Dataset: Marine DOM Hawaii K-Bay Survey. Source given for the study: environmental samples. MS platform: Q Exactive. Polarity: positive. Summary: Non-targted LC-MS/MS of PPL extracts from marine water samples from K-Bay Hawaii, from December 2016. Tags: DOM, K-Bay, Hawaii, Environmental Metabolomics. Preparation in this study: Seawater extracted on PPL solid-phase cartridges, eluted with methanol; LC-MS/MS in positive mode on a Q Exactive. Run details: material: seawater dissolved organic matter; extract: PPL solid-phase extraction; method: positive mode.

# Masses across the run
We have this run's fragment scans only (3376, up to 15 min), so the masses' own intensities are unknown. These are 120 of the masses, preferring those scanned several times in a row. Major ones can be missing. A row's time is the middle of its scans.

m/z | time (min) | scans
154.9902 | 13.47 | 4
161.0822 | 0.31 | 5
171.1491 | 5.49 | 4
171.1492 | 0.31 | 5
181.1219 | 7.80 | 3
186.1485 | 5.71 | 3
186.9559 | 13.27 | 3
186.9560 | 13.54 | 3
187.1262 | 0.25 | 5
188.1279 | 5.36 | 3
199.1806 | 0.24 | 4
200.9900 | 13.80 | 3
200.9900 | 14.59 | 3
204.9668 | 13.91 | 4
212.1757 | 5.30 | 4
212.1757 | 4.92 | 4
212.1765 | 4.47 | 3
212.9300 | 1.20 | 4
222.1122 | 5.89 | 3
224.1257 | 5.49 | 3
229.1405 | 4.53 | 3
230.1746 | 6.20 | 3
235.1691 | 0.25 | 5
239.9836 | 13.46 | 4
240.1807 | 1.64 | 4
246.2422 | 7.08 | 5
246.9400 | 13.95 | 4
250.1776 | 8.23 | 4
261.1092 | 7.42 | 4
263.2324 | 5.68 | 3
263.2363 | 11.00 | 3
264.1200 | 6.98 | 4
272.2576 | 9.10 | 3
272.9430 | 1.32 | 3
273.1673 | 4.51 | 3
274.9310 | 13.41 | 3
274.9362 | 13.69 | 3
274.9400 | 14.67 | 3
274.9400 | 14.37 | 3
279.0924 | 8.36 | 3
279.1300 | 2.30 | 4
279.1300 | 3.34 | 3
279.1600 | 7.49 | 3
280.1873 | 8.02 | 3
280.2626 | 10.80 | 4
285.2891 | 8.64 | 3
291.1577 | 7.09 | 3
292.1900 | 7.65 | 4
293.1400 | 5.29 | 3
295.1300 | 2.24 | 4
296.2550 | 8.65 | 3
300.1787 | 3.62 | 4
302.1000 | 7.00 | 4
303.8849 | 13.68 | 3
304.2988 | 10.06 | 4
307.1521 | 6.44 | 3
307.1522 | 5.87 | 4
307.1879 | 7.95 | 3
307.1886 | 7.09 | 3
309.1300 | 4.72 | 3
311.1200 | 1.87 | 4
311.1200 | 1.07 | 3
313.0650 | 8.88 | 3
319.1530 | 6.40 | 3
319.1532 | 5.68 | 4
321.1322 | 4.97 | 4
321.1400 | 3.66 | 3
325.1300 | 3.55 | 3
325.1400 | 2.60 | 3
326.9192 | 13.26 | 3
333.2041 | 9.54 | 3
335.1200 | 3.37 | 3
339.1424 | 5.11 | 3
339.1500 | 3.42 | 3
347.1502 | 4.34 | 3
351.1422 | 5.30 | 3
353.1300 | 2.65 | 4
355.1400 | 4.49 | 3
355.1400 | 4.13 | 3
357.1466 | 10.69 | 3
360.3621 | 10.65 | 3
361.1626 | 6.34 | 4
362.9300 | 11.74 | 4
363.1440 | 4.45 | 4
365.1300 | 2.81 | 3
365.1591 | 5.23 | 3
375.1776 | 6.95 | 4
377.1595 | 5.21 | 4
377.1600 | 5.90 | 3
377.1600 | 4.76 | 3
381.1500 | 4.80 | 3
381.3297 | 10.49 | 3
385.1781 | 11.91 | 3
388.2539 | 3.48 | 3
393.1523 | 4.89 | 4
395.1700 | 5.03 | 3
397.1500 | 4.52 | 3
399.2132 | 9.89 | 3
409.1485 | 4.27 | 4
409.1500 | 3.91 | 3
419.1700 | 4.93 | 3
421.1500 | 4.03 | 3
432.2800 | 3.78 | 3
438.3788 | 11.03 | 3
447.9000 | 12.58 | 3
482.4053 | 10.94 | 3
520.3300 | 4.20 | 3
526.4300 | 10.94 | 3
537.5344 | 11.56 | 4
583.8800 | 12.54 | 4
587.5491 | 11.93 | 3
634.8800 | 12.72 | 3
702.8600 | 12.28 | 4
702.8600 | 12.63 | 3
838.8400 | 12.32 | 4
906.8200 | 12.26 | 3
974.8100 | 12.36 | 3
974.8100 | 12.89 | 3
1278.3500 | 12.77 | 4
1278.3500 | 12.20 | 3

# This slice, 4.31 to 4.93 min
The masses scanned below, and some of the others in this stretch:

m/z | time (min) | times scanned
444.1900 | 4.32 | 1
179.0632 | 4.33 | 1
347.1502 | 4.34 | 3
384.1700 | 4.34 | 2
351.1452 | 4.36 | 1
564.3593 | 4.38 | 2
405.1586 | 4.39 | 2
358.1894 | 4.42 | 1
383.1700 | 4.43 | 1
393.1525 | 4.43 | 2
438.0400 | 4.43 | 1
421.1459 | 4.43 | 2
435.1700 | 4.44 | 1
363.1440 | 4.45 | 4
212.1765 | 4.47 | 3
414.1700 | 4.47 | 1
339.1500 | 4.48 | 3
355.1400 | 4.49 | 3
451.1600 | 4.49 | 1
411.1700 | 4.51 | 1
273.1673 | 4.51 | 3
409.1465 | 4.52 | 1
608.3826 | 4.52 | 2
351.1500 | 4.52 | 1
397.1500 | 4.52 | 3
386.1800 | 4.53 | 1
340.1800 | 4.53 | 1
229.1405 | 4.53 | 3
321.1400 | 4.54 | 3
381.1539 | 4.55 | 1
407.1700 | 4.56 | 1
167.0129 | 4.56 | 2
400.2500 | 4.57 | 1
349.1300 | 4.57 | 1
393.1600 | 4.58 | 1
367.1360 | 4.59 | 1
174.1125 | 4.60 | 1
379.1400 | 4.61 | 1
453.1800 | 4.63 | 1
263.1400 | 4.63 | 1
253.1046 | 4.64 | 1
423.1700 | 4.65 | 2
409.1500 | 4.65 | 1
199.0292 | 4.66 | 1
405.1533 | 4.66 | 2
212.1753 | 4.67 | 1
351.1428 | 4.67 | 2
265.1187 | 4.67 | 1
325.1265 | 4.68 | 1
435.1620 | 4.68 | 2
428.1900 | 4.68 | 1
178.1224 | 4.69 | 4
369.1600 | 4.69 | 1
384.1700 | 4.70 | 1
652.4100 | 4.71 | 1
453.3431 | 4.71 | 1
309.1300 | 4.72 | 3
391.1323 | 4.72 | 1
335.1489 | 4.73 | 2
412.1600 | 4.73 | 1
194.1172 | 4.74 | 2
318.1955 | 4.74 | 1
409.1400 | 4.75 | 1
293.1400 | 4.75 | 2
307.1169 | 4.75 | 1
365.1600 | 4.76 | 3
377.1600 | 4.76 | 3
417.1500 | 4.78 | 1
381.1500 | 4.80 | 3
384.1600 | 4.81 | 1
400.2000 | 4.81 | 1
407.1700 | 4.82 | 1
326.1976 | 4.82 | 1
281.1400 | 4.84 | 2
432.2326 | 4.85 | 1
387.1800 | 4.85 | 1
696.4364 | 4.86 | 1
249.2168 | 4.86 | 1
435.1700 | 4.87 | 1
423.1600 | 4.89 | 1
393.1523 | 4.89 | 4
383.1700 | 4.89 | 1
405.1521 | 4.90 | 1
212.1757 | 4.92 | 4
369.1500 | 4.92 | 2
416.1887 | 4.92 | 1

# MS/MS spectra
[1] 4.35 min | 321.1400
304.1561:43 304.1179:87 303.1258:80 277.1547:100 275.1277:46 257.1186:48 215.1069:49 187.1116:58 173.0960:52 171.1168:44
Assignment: Reads as calcium adduct ion (CaC11H27N3O3S+).

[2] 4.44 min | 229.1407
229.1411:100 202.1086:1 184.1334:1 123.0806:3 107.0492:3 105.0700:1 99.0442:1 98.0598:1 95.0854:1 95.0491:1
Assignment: The ion is C10H22NaO4+. This ion alone may not settle the call.

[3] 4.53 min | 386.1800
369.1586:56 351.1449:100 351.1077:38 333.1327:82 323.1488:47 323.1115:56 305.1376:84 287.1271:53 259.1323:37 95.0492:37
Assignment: Ion C18H28NO8+, likely [M+NH4]+ of C18H24O8; structure open.
Assigned peaks: 95.0492: C6H7O+; 259.1323: C16H19O3+; 287.1271: C17H19O4+; 305.1376: C17H21O5+; 323.1115: C16H19O7+; 323.1488: C17H23O6+ loss of CH5NO2; 333.1327: C18H21O6+ loss of 2 H2O + NH3; 351.1449: C18H23O7+ loss of H2O + NH3

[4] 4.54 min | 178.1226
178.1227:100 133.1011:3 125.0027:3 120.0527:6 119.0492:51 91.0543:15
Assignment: The ion is C11H16NO+.
Assigned peaks: 91.0543: C7H7+ loss of C4H9NO; 119.0492: C8H7O+ loss of C3H9N; 133.1011: C10H13+ loss of CH3NO; 178.1227: C11H16NO+ precursor

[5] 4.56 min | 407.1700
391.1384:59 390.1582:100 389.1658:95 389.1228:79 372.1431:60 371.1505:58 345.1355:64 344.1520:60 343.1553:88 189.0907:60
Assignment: Precursor loses 2 H2O to 371.1505, CH2O2 + H2O to 343.1553. Formula: undetermined. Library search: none.

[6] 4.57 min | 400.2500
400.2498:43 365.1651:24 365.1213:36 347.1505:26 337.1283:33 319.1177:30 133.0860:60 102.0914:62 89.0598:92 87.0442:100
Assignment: Low-mass fragments fit 133.0860 C6H13O3+, 102.0914 C5H12NO+, 89.0598 C4H9O2+, 87.0442 C4H7O2+. Formula: undetermined. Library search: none.

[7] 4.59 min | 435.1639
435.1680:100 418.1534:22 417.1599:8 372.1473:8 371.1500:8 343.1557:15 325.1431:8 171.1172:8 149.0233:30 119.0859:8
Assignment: Precursor loses CH2O2 + H2O to 371.1500. Low-mass fragments fit 171.1172 C13H15+, 119.0859 C9H11+. Formula: undetermined. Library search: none.

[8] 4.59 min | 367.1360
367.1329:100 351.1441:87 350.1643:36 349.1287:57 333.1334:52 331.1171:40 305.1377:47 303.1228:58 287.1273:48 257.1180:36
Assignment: Formula: undetermined. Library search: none.

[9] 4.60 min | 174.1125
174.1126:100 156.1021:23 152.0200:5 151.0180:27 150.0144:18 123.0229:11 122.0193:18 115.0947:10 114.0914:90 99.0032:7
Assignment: Tentative composition C8H16NO3+. This scan alone may not settle the call.
Assigned peaks: 114.0914: C6H12NO+ loss of C2H4O2; 156.1021: C8H14NO2+ loss of H2O; 174.1126: C8H16NO3+ precursor

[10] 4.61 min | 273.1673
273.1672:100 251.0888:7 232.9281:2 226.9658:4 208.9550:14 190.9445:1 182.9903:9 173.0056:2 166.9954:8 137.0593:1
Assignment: The ion is C12H26NaO5+. This ion alone may not settle the call.

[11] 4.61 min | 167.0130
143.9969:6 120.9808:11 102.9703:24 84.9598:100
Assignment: Likely inorganic or metal-containing ion.

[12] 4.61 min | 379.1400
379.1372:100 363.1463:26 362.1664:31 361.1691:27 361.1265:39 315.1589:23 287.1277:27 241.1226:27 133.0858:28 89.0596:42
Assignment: Tentative composition C19H23O8+. This scan alone may not settle the call.
Assigned peaks: 89.0596: C4H9O2+; 133.0858: C6H13O3+; 241.1226: C16H17O2+; 287.1277: C17H19O4+ loss of C2H4O4; 379.1372: C19H23O8+ precursor

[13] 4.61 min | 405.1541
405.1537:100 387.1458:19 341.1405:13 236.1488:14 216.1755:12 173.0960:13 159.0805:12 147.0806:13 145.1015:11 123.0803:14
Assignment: Tentative composition C21H25O8+.
Assigned peaks: 123.0803: C8H11O+; 145.1015: C11H13+; 147.0806: C10H11O+; 159.0805: C11H11O+; 173.0960: C12H13O+; 387.1458: C21H23O7+ loss of H2O; 405.1537: C21H25O8+ precursor

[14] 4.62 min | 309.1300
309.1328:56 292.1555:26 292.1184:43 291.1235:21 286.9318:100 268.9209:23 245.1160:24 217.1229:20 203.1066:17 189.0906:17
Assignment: Tentative composition C14H22NaO6+. This ion alone may not settle the call.
Assigned peaks: 189.0906: C12H13O2+; 203.1066: C13H15O2+; 217.1229: C14H17O2+; 245.1160: C13H18NaO3+ loss of CH2O2 + H2O; 309.1328: C14H22NaO6+ precursor

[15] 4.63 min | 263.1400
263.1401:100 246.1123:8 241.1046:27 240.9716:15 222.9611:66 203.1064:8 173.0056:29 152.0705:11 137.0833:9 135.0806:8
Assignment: Low-mass fragments fit 152.0705 C8H10NO2+, 135.0806 C9H11O+. Formula: undetermined. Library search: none.

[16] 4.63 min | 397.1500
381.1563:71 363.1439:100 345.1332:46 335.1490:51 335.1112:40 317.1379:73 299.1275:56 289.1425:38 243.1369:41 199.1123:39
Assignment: Likely metal adduct ion.

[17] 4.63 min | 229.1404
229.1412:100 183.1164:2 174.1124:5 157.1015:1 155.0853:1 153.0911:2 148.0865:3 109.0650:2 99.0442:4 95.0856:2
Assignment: Ion C10H22NaO4+, likely [M+Na]+ of C10H22O4; structure open. This ion alone may not settle the call.
Assigned peaks: 95.0856: C7H11+; 99.0442: C5H7O2+; 109.0650: C7H9O+; 229.1412: C10H22NaO4+ precursor

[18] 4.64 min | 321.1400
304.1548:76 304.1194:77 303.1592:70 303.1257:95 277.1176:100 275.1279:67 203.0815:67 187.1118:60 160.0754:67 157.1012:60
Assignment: Low-mass fragments fit 157.1012 C12H13+. Formula: undetermined. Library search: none.

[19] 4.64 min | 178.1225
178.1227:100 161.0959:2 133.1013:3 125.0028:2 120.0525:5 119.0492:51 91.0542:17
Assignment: The ion is C11H16NO+.
Assigned peaks: 91.0542: C7H7+ loss of C4H9NO; 119.0492: C8H7O+ loss of C3H9N; 133.1013: C10H13+ loss of CH3NO; 161.0959: C11H13O+ loss of NH3; 178.1227: C11H16NO+ precursor

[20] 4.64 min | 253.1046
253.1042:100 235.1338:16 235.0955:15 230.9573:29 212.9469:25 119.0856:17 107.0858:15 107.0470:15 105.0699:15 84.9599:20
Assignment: Tentative composition C11H18NaO5+. This ion alone may not settle the call.

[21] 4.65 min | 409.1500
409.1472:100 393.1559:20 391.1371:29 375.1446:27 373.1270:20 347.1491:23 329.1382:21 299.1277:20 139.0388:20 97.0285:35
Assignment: Tentatively Eurycomanone, C=C1C(O)C2(O)OCC34C(CC5C(C)=CC(=O)C(O)C5(C)C23)OC(=O)C(O)C14O (C20H24O9, [M+H]+).
Candidates for C20H24O9 [M+H]+, with the chance of each: Eurycomanone, C=C1C(O)C2(O)OCC34C(CC5C(C)=CC(=O)C(O)C5(C)C23)OC(=O)C(O)C14O: 0.57; not listed: 0.43
Assigned peaks: 97.0285: C5H5O2+; 139.0388: C7H7O3+; 299.1277: C18H19O4+; 329.1382: C19H21O5+ loss of CH4O4; 347.1491: C19H23O6+ loss of CH2O3; 373.1270: C20H21O7+ loss of 2 H2O; 409.1472: C20H25O9+ precursor

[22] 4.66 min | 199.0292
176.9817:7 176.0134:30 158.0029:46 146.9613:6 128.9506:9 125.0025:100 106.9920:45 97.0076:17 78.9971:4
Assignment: Likely inorganic or metal-containing ion. This scan alone may not settle the call.

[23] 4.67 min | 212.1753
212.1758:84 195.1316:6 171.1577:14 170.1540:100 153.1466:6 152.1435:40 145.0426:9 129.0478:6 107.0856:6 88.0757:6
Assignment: Tentative composition C11H22N3O+. This scan alone may not settle the call.
Assigned peaks: 88.0757: C4H10NO+; 107.0856: C8H11+; 152.1435: C10H18N+ loss of CH4N2O; 170.1540: C10H20NO+ loss of CH2N2; 212.1758: C11H22N3O+ precursor

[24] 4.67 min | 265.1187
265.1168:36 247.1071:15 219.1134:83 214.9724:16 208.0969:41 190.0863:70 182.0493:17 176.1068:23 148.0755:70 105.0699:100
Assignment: Ion C13H17N2O4+, likely [M+H]+ of C13H16N2O4; structure open. Likely class: Carboxylic acids and derivatives.
Candidates for C13H16N2O4 [M+H]+, with the chance of each: O=C(O)CNC(=O)CC(=O)NCCc1ccccc1 (in silico): 0.22; not listed: 0.78
Assigned peaks: 105.0699: C8H9+; 148.0755: C9H10NO+; 176.1068: C11H14NO+ loss of C2H3NO3; 190.0863: C11H12NO2+ loss of C2H5NO2; 208.0969: C11H14NO3+ loss of C2H3NO; 219.1134: C12H15N2O2+ loss of CH2O2; 247.1071: C13H15N2O3+ loss of H2O; 265.1168: C13H17N2O4+ precursor

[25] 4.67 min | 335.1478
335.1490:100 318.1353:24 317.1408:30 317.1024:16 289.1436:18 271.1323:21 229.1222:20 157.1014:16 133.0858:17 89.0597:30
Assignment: Tentative composition C18H23O6+.
Assigned peaks: 89.0597: C4H9O2+; 133.0858: C6H13O3+; 157.1014: C12H13+; 229.1222: C15H17O2+; 271.1323: C17H19O3+ loss of CH2O2 + H2O; 289.1436: C17H21O4+ loss of CH2O2; 335.1490: C18H23O6+ precursor

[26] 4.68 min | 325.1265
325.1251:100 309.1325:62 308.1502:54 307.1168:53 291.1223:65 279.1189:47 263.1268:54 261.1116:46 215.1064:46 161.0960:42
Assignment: Reads as calcium adduct ion (CaC13H23N3O4+).

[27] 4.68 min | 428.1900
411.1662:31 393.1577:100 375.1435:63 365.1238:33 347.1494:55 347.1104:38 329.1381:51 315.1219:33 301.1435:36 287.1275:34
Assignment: Ion C20H30NO9+, likely [M+NH4]+ of C20H26O9; structure open.
Assigned peaks: 287.1275: C17H19O4+; 301.1435: C18H21O4+; 315.1219: C18H19O5+; 329.1381: C19H21O5+; 347.1494: C19H23O6+; 365.1238: C18H21O8+; 375.1435: C20H23O7+ loss of 2 H2O + NH3; 411.1662: C20H27O9+ loss of NH3

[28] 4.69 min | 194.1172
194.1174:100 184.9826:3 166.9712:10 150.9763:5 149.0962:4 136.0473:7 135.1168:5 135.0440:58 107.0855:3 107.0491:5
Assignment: The ion is C11H16NO2+.
Assigned peaks: 107.0491: C7H7O+ loss of C4H9NO; 107.0855: C8H11+ loss of C3H5NO2; 135.0440: C8H7O2+ loss of C3H9N; 135.1168: C10H15+ loss of CHNO2; 149.0962: C10H13O+ loss of CH3NO; 194.1174: C11H16NO2+ precursor

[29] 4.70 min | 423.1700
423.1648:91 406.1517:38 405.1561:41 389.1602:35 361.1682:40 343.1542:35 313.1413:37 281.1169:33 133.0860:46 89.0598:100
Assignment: Low-mass fragments fit 133.0860 C6H13O3+, 89.0598 C4H9O2+. Formula: undetermined. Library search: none.

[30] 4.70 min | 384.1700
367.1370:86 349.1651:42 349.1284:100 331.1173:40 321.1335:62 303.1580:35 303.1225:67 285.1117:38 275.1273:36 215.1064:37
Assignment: Reads as calcium adduct ion (CaC18H29N2O3Na+).

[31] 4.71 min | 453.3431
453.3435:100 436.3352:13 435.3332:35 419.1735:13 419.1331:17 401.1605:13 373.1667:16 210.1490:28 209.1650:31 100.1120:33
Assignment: The ion is C24H45N4O4+. This scan alone may not settle the call.
Assigned peaks: 100.1120: C6H14N+; 209.1650: C12H21N2O+; 210.1490: C12H20NO2+; 435.3332: C24H43N4O3+ loss of H2O; 453.3435: C24H45N4O4+ precursor

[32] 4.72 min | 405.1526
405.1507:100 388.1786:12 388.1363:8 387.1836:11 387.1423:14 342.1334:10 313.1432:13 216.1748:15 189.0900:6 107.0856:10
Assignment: Tentative composition C19H26NaO8+. This scan alone may not settle the call.
Assigned peaks: 107.0856: C8H11+; 313.1432: C19H21O4+; 387.1423: C19H24NaO7+ loss of H2O; 405.1507: C19H26NaO8+ precursor

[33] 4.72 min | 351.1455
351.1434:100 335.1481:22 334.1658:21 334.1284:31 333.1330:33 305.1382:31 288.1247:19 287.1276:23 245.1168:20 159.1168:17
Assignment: Ion C18H23O7+, likely [M+H]+ of C18H22O7; structure open.
Candidates for C18H22O7 [M+H]+, with the chance of each: CCc1oc(=O)cc2c1CC1OC(=O)C3(C)C(O)C(O)C(O)C2(C)C13: 0.10; not listed: 0.90
Assigned peaks: 159.1168: C12H15+; 245.1168: C15H17O3+; 287.1276: C17H19O4+ loss of CH2O2 + H2O; 305.1382: C17H21O5+ loss of CH2O2; 333.1330: C18H21O6+ loss of H2O; 351.1434: C18H23O7+ precursor

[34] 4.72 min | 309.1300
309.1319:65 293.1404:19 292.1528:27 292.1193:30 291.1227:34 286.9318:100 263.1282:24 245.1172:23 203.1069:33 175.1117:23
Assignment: Tentative composition C14H22NaO6+. The call may need more than this one scan.

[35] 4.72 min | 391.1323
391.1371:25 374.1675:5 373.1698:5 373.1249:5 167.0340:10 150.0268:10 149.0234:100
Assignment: Formula candidates: C19H23N2O5S+, score 0.44; C15H23N2O10+, score 0.10. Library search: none.

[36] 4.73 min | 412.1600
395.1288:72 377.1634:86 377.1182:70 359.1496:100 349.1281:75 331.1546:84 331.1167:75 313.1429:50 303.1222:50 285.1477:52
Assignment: Ion C19H26NO9+, likely [M+NH4]+ of C19H22O9; structure open.
Assigned peaks: 285.1477: C18H21O3+; 303.1222: C17H19O5+; 331.1167: C18H19O6+; 349.1281: C18H21O7+ loss of CH5NO2

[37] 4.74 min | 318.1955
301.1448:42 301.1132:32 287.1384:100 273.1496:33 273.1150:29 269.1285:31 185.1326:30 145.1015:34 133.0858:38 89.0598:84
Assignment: Low-mass fragments fit 145.1015 C11H13+, 89.0598 C4H9O2+. Formula: undetermined. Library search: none.

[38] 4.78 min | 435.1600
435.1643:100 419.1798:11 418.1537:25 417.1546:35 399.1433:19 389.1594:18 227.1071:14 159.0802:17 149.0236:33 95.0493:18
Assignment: Low-mass fragments fit 95.0493 C6H7O+. Formula: undetermined. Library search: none.

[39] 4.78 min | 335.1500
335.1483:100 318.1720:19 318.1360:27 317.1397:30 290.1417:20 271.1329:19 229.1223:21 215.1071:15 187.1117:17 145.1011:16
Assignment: Tentative composition C18H23O6+.
Assigned peaks: 145.1011: C11H13+; 187.1117: C13H15O+; 215.1071: C14H15O2+; 229.1223: C15H17O2+; 271.1329: C17H19O3+ loss of CH2O2 + H2O; 317.1397: C18H21O5+ loss of H2O; 335.1483: C18H23O6+ precursor

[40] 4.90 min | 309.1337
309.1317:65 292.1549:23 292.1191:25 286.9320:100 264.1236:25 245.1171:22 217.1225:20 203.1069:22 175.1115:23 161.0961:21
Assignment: Ion C16H21O6+, likely [M+H]+ of C16H20O6; structure open. This scan alone may not settle the call.
Assigned peaks: 161.0961: C11H13O+; 175.1115: C12H15O+; 203.1069: C13H15O2+; 217.1225: C14H17O2+ loss of C2H4O4; 245.1171: C15H17O3+ loss of CH2O2 + H2O; 309.1317: C16H21O6+ precursor

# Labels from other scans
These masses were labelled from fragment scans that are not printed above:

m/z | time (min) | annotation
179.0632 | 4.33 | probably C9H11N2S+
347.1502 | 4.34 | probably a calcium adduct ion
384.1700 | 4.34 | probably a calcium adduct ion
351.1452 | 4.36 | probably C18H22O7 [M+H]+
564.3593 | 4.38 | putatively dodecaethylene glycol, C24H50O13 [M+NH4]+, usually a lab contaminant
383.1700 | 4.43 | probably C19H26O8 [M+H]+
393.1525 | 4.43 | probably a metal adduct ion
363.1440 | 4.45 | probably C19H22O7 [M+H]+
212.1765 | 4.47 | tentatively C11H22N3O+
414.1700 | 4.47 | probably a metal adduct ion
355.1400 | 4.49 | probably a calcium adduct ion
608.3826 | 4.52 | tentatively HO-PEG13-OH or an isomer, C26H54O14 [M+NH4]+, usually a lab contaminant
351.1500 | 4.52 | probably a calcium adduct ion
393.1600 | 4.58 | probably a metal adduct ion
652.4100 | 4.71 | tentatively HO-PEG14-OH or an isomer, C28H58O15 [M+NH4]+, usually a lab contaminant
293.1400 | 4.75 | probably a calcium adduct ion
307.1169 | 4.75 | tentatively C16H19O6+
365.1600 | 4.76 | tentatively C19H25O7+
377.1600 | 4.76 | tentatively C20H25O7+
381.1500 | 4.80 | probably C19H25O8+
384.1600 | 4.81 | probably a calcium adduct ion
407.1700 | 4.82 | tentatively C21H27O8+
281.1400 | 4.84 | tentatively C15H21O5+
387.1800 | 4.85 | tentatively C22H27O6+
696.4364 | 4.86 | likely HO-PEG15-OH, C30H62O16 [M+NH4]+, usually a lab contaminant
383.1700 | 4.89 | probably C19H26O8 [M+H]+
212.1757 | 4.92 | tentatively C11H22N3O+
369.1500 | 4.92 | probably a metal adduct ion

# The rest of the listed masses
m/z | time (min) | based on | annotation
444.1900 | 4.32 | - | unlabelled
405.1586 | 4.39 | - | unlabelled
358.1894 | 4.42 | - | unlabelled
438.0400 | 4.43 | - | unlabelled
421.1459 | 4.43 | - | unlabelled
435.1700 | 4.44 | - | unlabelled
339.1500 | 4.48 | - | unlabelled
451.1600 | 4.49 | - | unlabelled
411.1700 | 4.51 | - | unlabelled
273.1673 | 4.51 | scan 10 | probably C12H26NaO5+
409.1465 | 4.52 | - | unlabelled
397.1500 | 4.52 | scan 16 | probably a metal adduct ion
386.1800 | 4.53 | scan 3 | probably C18H24O8 [M+NH4]+
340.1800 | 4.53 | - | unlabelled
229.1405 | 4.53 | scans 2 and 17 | probably C10H22O4 [M+Na]+
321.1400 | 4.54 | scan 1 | probably a calcium adduct ion
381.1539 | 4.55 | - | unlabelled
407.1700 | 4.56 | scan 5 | unlabelled
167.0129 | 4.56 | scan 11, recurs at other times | probably an inorganic or metal-containing ion (perhaps background, or a peak's tail)
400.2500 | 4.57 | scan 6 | unlabelled
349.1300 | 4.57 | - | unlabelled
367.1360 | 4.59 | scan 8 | unlabelled
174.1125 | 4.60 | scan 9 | tentatively C8H16NO3+
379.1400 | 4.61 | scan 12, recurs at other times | tentatively C19H23O8+ (perhaps background, or a peak's tail)
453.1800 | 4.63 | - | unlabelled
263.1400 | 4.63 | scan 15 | unlabelled
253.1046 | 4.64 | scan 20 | tentatively C11H18NaO5+
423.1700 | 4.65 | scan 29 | unlabelled
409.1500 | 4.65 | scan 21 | tentatively Eurycomanone, C20H24O9 [M+H]+
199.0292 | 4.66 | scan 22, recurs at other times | probably an inorganic or metal-containing ion (perhaps background, or a peak's tail)
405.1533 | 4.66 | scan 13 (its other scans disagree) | tentatively C21H25O8+
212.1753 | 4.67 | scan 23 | tentatively C11H22N3O+
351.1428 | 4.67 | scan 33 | probably C18H22O7 [M+H]+
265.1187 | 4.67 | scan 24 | probably C13H16N2O4 [M+H]+
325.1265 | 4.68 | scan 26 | probably a calcium adduct ion
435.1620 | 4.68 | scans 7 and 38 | unlabelled
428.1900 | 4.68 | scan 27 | probably C20H26O9 [M+NH4]+
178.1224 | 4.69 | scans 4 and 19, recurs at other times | C11H16NO+ (perhaps background, or a peak's tail)
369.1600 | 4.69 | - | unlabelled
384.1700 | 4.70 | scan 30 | probably a calcium adduct ion
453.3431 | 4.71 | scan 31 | probably C24H45N4O4+
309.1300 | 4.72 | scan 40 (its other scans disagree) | probably C16H20O6 [M+H]+
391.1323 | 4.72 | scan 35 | unlabelled
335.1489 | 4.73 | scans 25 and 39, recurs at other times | tentatively C18H23O6+ (perhaps background, or a peak's tail)
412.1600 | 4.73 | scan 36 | probably C19H22O9 [M+NH4]+
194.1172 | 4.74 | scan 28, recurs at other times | C11H16NO2+ (perhaps background, or a peak's tail)
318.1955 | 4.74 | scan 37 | unlabelled
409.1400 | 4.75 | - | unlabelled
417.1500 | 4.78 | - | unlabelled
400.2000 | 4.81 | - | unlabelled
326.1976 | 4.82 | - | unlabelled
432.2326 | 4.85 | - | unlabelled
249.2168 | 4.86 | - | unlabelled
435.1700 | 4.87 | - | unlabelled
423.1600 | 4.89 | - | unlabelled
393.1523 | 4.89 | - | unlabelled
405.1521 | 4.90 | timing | probably [M+Na]+ of the molecule that gives 383.1700 (C19H26O8)
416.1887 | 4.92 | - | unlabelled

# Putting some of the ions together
- At 4.89 min, 2 masses probably come from one molecule, C19H26O8: 383.1700 [M+H]+ and 405.1521 [M+Na]+.